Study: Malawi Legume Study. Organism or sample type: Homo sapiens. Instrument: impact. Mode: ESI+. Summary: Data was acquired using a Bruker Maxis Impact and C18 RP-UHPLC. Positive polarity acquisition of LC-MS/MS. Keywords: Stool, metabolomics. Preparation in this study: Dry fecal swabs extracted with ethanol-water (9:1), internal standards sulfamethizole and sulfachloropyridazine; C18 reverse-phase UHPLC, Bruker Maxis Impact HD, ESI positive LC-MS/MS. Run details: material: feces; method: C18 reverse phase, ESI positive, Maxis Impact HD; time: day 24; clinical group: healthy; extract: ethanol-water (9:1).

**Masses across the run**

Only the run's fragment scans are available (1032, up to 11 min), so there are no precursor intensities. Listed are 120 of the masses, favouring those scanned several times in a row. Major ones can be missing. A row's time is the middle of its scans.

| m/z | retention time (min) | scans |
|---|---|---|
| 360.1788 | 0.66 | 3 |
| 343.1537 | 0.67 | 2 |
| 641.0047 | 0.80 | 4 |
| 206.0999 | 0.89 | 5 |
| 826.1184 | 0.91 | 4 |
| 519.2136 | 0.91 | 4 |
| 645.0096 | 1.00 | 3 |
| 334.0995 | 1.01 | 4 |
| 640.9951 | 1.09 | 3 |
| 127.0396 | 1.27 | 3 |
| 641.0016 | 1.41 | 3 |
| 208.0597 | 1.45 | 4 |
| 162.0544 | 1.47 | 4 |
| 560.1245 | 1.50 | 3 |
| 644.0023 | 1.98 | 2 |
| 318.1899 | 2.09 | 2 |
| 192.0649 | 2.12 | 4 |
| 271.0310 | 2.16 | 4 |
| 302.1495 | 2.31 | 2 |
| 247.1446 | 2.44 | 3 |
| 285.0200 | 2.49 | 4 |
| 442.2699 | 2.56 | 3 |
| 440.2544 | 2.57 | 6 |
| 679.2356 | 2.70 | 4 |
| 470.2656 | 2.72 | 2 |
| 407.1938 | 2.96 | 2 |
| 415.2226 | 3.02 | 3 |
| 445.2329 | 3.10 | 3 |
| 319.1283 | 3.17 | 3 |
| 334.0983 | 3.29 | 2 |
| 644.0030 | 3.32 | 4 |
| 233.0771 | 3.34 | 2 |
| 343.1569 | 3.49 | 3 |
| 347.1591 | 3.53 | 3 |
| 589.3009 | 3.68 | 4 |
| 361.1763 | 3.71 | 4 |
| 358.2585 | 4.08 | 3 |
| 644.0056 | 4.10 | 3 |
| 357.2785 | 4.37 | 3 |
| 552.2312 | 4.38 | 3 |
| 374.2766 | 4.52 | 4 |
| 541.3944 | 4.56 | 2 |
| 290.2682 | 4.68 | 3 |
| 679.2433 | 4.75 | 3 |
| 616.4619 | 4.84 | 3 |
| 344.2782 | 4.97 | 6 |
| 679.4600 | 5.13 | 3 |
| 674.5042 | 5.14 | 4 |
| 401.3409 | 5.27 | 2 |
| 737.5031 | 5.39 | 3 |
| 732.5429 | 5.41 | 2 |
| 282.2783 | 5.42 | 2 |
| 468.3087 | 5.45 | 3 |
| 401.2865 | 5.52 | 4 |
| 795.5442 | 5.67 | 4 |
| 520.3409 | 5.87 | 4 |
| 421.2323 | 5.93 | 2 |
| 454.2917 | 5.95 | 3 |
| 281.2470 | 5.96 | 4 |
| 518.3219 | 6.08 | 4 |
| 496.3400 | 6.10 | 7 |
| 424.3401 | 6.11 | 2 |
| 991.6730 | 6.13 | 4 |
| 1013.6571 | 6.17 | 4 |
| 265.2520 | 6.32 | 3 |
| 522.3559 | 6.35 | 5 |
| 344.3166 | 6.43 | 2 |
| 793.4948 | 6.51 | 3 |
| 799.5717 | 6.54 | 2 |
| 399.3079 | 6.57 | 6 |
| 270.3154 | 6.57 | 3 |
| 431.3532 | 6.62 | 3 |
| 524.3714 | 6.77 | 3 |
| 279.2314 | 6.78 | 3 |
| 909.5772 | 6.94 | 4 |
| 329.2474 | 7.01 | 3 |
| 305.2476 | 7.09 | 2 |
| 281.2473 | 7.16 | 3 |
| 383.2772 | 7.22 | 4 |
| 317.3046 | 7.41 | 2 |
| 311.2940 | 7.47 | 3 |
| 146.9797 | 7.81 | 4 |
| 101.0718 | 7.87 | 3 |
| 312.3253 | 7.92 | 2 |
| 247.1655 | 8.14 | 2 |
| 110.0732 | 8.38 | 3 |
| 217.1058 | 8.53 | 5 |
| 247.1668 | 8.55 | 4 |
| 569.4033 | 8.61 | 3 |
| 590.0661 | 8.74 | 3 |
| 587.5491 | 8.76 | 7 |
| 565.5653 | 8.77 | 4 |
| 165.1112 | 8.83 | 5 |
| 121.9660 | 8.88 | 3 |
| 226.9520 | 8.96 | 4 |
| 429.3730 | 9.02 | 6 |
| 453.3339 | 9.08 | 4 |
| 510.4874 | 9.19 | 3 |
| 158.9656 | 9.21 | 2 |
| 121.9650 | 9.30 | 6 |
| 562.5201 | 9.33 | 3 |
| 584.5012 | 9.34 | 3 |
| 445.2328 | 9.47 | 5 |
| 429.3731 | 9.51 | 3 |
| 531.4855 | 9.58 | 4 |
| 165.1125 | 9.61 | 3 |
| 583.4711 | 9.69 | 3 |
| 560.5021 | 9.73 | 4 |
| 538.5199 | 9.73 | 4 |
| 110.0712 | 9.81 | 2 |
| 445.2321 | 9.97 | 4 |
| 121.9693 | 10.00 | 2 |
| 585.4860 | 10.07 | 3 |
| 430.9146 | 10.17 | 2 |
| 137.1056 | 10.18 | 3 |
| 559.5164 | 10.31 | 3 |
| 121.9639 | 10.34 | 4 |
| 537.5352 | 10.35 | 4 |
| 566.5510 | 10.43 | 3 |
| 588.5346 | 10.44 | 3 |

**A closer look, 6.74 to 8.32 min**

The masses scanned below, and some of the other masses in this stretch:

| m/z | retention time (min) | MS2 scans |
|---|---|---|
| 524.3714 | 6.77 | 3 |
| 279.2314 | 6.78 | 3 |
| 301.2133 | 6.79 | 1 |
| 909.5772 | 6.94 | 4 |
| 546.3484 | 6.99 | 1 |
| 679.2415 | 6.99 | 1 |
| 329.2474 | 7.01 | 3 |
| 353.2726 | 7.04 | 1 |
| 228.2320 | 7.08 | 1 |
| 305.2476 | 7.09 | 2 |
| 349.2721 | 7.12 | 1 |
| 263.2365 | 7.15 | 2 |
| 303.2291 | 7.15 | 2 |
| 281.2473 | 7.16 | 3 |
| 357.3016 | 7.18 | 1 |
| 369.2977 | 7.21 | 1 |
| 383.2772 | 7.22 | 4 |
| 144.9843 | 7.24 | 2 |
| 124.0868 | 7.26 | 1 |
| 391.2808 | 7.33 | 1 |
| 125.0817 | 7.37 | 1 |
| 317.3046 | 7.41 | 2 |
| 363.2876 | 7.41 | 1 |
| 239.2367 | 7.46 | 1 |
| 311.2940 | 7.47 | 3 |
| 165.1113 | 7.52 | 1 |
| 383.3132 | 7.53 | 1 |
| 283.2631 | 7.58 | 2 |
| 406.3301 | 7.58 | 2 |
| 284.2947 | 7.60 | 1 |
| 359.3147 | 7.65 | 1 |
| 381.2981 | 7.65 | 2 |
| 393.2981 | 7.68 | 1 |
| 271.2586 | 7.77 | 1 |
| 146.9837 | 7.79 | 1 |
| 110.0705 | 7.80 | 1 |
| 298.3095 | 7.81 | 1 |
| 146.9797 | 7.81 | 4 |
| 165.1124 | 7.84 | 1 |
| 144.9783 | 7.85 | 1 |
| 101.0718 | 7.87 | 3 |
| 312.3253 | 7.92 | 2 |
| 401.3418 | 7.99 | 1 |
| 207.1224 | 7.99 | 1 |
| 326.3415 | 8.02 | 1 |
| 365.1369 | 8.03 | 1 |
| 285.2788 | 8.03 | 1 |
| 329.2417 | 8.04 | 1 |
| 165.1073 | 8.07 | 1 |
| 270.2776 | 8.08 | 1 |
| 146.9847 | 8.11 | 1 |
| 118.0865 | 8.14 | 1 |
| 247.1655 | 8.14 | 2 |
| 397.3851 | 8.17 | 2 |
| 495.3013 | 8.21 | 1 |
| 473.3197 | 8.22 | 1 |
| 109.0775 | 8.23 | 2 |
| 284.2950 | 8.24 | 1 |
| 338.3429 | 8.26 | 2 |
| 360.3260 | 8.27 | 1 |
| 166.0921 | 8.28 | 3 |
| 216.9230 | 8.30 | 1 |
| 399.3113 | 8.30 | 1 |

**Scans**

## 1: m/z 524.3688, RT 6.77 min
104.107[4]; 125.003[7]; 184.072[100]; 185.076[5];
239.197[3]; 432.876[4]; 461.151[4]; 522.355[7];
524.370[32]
[M+H]+ of LPC 18:0, C26H54NO7P (rule-based lipid annotation). The spectrum gives chain length, not branching or attachment site.
Fragment ions:
- 184.072 = C5H15NO4P+
- 524.370 = C26H55NO7P+ precursor

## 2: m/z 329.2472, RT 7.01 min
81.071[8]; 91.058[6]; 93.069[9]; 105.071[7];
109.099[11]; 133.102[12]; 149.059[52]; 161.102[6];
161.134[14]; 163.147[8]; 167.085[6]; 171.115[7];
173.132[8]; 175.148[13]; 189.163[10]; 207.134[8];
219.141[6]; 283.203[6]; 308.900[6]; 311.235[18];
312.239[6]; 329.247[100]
The ion is C22H33O2+.
Fragment ions:
- 81.071 = C6H9+
- 93.069 = C7H9+
- 105.071 = C8H9+
- 133.102 = C10H13+
- 149.059 = C9H9O2+
- 163.147 = C12H19+
- 167.085 = C13H11+
- 173.132 = C13H17+
- 175.148 = C13H19+
- 189.163 = C14H21+
- 311.235 = C22H31O+ (loss of H2O)
- 329.247 = C22H33O2+ precursor

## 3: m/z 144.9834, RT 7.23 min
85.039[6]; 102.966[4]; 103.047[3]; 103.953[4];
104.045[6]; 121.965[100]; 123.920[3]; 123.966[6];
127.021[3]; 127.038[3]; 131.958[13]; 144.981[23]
Tentative composition C5H2N2NaS+. The call may need more than this one scan. Some main peaks are unassigned, so the spectrum may be mixed.

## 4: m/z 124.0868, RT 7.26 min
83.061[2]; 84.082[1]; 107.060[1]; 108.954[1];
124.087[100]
The ion is C6H10N3+.
Fragment ions:
- 83.061 = C4H7N2+ (loss of C2H3N)
- 84.082 = C5H10N+ (loss of CN2)
- 107.060 = C6H7N2+ (loss of NH3)
- 124.087 = C6H10N3+ precursor

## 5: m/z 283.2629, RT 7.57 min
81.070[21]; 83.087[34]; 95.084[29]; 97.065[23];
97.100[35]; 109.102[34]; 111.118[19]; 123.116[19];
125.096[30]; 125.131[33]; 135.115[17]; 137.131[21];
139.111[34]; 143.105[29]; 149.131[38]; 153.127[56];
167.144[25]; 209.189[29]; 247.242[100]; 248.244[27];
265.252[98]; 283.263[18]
The ion is C18H35O2+. Class: Fatty Acyls.
Fragment ions:
- 81.070 = C6H9+
- 97.065 = C6H9O+
- 109.102 = C8H13+
- 111.118 = C8H15+
- 125.096 = C8H13O+
- 125.131 = C9H17+
- 137.131 = C10H17+
- 139.111 = C9H15O+
- 153.127 = C10H17O+
- 167.144 = C11H19O+
- 209.189 = C14H25O+ (loss of C4H10O)
- 247.242 = C18H31+ (loss of 2 H2O)
- 265.252 = C18H33O+ (loss of H2O)
- 283.263 = C18H35O2+ precursor

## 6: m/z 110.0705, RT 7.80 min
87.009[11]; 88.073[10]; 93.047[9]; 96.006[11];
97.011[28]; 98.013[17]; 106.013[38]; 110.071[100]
Tentative composition C5H8N3+.

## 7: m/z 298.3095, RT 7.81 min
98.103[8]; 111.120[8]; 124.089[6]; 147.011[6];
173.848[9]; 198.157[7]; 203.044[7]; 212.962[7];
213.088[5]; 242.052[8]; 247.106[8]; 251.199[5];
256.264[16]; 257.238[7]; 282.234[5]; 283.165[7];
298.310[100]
The ion is C19H40NO+. This scan alone may not settle the call.

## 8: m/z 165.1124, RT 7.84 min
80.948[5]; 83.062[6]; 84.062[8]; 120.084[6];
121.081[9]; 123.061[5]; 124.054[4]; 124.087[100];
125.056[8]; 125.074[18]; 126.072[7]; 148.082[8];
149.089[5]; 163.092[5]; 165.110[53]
Low-mass fragments fit 83.062 C4H7N2+. Formula candidates: C8H13N4+, score 0.41. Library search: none.

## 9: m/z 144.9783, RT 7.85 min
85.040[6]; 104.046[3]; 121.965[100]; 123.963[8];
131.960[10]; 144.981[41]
Reads as inorganic or metal-containing ion.

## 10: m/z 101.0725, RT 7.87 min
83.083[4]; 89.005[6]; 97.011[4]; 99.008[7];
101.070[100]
Tentative composition C4H9N2O+.

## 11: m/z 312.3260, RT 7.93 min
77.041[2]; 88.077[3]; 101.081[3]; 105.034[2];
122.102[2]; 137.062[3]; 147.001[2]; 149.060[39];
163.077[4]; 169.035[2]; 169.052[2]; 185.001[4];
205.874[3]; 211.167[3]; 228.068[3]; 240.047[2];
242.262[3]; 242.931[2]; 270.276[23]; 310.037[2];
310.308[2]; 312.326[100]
Tentative composition C20H42NO+. This scan alone may not settle the call.

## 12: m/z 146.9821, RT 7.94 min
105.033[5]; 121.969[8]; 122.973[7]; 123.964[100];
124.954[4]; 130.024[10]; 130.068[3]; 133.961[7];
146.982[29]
Reads as inorganic or metal-containing ion.

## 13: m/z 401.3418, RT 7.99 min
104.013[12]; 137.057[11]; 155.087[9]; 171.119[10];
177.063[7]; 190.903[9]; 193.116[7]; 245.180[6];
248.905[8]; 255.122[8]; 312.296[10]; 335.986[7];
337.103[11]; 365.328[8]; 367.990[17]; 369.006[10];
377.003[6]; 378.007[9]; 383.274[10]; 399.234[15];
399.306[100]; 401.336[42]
Tentative composition C27H45O2+. This scan alone may not settle the call. Some main peaks are unassigned, so the spectrum may be mixed.

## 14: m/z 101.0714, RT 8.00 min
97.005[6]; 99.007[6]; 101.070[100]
Tentative composition C4H9N2O+. This scan alone may not settle the call.

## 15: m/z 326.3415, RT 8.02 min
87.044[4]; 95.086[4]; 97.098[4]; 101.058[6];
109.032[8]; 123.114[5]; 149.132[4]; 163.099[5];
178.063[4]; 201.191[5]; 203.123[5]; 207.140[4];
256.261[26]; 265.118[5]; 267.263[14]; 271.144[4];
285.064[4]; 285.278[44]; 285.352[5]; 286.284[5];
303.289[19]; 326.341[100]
Tentative composition C21H44NO+. This scan alone may not settle the call.

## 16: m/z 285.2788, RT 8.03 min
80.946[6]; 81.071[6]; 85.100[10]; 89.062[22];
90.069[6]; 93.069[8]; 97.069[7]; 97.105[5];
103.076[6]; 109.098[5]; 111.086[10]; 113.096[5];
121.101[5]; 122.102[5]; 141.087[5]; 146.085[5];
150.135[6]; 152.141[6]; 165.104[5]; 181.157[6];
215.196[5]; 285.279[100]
The ion is C18H37O2+.

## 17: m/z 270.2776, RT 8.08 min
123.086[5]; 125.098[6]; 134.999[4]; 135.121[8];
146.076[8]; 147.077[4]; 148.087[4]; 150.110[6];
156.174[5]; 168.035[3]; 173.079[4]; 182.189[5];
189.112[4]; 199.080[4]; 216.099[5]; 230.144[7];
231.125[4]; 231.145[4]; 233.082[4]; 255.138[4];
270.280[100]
Tentative composition C17H36NO+. This scan alone may not settle the call.

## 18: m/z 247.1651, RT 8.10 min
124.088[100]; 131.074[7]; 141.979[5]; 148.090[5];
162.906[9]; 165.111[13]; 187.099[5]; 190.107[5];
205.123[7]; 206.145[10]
Tentative composition C12H19N6+. This scan alone may not settle the call.
Fragment ions:
- 124.088 = C6H10N3+
- 187.099 = C10H11N4+ (loss of C2H8N2)

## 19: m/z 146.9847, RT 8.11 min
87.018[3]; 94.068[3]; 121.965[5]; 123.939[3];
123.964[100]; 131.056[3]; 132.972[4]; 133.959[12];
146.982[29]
Reads as inorganic or metal-containing ion.

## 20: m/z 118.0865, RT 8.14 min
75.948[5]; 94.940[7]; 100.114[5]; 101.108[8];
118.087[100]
The ion is C5H12NO2+.

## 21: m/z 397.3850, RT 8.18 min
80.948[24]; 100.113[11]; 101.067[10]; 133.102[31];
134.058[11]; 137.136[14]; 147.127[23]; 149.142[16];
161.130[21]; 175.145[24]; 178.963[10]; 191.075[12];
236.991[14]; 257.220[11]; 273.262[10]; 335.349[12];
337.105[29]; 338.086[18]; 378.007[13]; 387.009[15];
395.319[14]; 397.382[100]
Tentative composition C29H49+. This scan alone may not settle the call. Some main peaks are unassigned, so the spectrum may be mixed.

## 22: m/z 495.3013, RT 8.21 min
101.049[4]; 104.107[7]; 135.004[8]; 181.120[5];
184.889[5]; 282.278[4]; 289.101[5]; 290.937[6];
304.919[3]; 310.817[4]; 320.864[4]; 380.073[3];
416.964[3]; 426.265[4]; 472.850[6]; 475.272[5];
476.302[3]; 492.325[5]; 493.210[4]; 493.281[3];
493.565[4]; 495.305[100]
Tentative composition C29H45NaO3P+. This ion alone may not settle the call.

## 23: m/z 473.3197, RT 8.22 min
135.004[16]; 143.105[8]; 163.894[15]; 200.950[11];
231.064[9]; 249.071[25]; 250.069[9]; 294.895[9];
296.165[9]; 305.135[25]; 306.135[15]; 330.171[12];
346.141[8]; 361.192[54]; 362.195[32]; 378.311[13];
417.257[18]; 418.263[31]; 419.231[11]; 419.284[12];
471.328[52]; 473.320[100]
Tentative composition C29H46O3P+. This scan alone may not settle the call.

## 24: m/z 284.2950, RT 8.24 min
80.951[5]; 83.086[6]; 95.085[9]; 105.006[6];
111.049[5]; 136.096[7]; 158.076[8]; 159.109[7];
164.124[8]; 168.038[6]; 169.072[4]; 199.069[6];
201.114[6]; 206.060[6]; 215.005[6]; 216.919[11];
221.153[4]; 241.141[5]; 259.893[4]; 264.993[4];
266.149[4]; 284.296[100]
Tentative composition C18H38NO+.

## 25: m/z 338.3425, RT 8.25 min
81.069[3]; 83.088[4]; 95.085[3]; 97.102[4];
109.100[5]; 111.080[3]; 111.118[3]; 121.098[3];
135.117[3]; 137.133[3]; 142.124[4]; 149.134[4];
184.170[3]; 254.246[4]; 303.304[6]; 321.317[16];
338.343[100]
A weak lead: FA 22:1 amide, C22H43NO, [M+H]+.
Fragment ions:
- 81.069 = C6H9+
- 95.085 = C7H11+
- 97.102 = C7H13+
- 111.080 = C7H11O+
- 111.118 = C8H15+
- 135.117 = C10H15+
- 137.133 = C10H17+
- 142.124 = C8H16NO+
- 184.170 = C11H22NO+
- 254.246 = C16H32NO+ (loss of C6H12)
- 303.304 = C22H39+ (loss of H2O + NH3)
- 321.317 = C22H41O+ (loss of NH3)
- 338.343 = C22H44NO+ precursor

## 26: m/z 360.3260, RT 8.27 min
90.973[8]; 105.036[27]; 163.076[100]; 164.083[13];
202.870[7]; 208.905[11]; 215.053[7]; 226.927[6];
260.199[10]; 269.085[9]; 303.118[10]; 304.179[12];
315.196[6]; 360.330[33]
Comes out with scan 25, and the two masses fit one molecule, C22H43NO, as [M+H]+ there and [M+Na]+ here. The ion is then C22H43NNaO+.

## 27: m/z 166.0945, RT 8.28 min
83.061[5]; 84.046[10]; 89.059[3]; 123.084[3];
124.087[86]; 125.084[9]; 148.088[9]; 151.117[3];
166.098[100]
Low-mass fragments fit 83.061 C4H7N2+. Formula candidates: C6H13N3NaO+, score 0.08. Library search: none.

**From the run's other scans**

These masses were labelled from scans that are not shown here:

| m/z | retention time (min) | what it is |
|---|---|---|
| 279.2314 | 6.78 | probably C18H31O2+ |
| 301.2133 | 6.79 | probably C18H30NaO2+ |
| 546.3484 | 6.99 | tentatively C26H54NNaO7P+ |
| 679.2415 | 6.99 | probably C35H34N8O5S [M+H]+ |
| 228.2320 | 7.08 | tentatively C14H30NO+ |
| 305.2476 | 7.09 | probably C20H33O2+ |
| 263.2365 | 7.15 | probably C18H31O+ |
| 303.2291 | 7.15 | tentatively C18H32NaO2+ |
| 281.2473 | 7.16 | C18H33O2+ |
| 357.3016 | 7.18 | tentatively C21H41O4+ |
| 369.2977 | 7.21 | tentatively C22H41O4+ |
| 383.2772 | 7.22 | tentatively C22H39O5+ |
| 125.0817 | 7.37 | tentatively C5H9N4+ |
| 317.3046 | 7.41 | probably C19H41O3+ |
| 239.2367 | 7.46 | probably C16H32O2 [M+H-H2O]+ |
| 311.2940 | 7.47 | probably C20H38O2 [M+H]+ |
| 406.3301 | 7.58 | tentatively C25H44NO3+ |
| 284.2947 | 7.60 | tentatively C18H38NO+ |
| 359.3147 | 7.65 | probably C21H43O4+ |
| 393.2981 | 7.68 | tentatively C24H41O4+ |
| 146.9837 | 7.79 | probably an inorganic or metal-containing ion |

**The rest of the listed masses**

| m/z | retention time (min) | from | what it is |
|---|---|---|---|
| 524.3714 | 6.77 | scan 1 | LPC 18:0, C26H54NO7P [M+H]+ |
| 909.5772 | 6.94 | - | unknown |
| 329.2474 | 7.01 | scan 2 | C22H33O2+ |
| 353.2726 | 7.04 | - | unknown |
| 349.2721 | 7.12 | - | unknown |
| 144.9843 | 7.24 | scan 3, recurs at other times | tentatively C5H2N2NaS+ (the spectrum may be mixed) (perhaps background, or a peak's tail) |
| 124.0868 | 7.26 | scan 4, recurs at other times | C6H10N3+ (perhaps background, or a peak's tail) |
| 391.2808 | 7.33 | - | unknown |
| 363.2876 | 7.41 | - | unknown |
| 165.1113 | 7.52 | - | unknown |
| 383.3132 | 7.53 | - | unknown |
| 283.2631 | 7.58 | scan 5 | C18H35O2+ |
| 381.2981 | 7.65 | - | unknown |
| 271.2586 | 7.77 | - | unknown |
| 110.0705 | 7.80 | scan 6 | tentatively C5H8N3+ |
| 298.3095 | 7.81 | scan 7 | probably C19H40NO+ |
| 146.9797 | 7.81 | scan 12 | probably an inorganic or metal-containing ion |
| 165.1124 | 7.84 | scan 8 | unknown |
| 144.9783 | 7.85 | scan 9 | probably an inorganic or metal-containing ion |
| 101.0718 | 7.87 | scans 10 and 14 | tentatively C4H9N2O+ |
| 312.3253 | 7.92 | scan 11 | tentatively C20H42NO+ |
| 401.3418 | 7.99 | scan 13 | tentatively C27H45O2+ (the spectrum may be mixed) |
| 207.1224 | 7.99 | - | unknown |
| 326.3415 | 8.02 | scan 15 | tentatively C21H44NO+ |
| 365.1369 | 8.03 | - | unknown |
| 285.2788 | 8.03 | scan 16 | probably C18H37O2+ |
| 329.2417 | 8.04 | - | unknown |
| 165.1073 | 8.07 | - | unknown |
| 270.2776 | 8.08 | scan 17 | tentatively C17H36NO+ |
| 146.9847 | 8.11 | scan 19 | probably an inorganic or metal-containing ion |
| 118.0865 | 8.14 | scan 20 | probably C5H12NO2+ |
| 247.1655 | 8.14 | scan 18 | tentatively C12H19N6+ |
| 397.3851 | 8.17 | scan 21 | tentatively C29H49+ (the spectrum may be mixed) |
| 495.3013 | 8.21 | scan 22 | tentatively C29H45NaO3P+ |
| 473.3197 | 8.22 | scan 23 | tentatively C29H46O3P+ |
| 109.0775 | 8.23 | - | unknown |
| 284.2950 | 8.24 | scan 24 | tentatively C18H38NO+ |
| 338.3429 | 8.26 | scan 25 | tentatively FA 22:1 amide, C22H43NO [M+H]+, usually a lab contaminant |
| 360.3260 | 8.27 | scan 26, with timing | probably [M+Na]+ of the molecule that gives 338.3429 (tentatively FA 22:1 amide), usually a lab contaminant |
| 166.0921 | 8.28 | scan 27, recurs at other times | unknown (perhaps background, or a peak's tail) |
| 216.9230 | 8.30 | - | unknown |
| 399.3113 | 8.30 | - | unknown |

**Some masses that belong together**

- At 8.26 min, 2 masses probably come from one molecule, tentatively FA 22:1 amide (C22H43NO), usually a lab contaminant: 338.3429 [M+H]+ and 360.3260 [M+Na]+.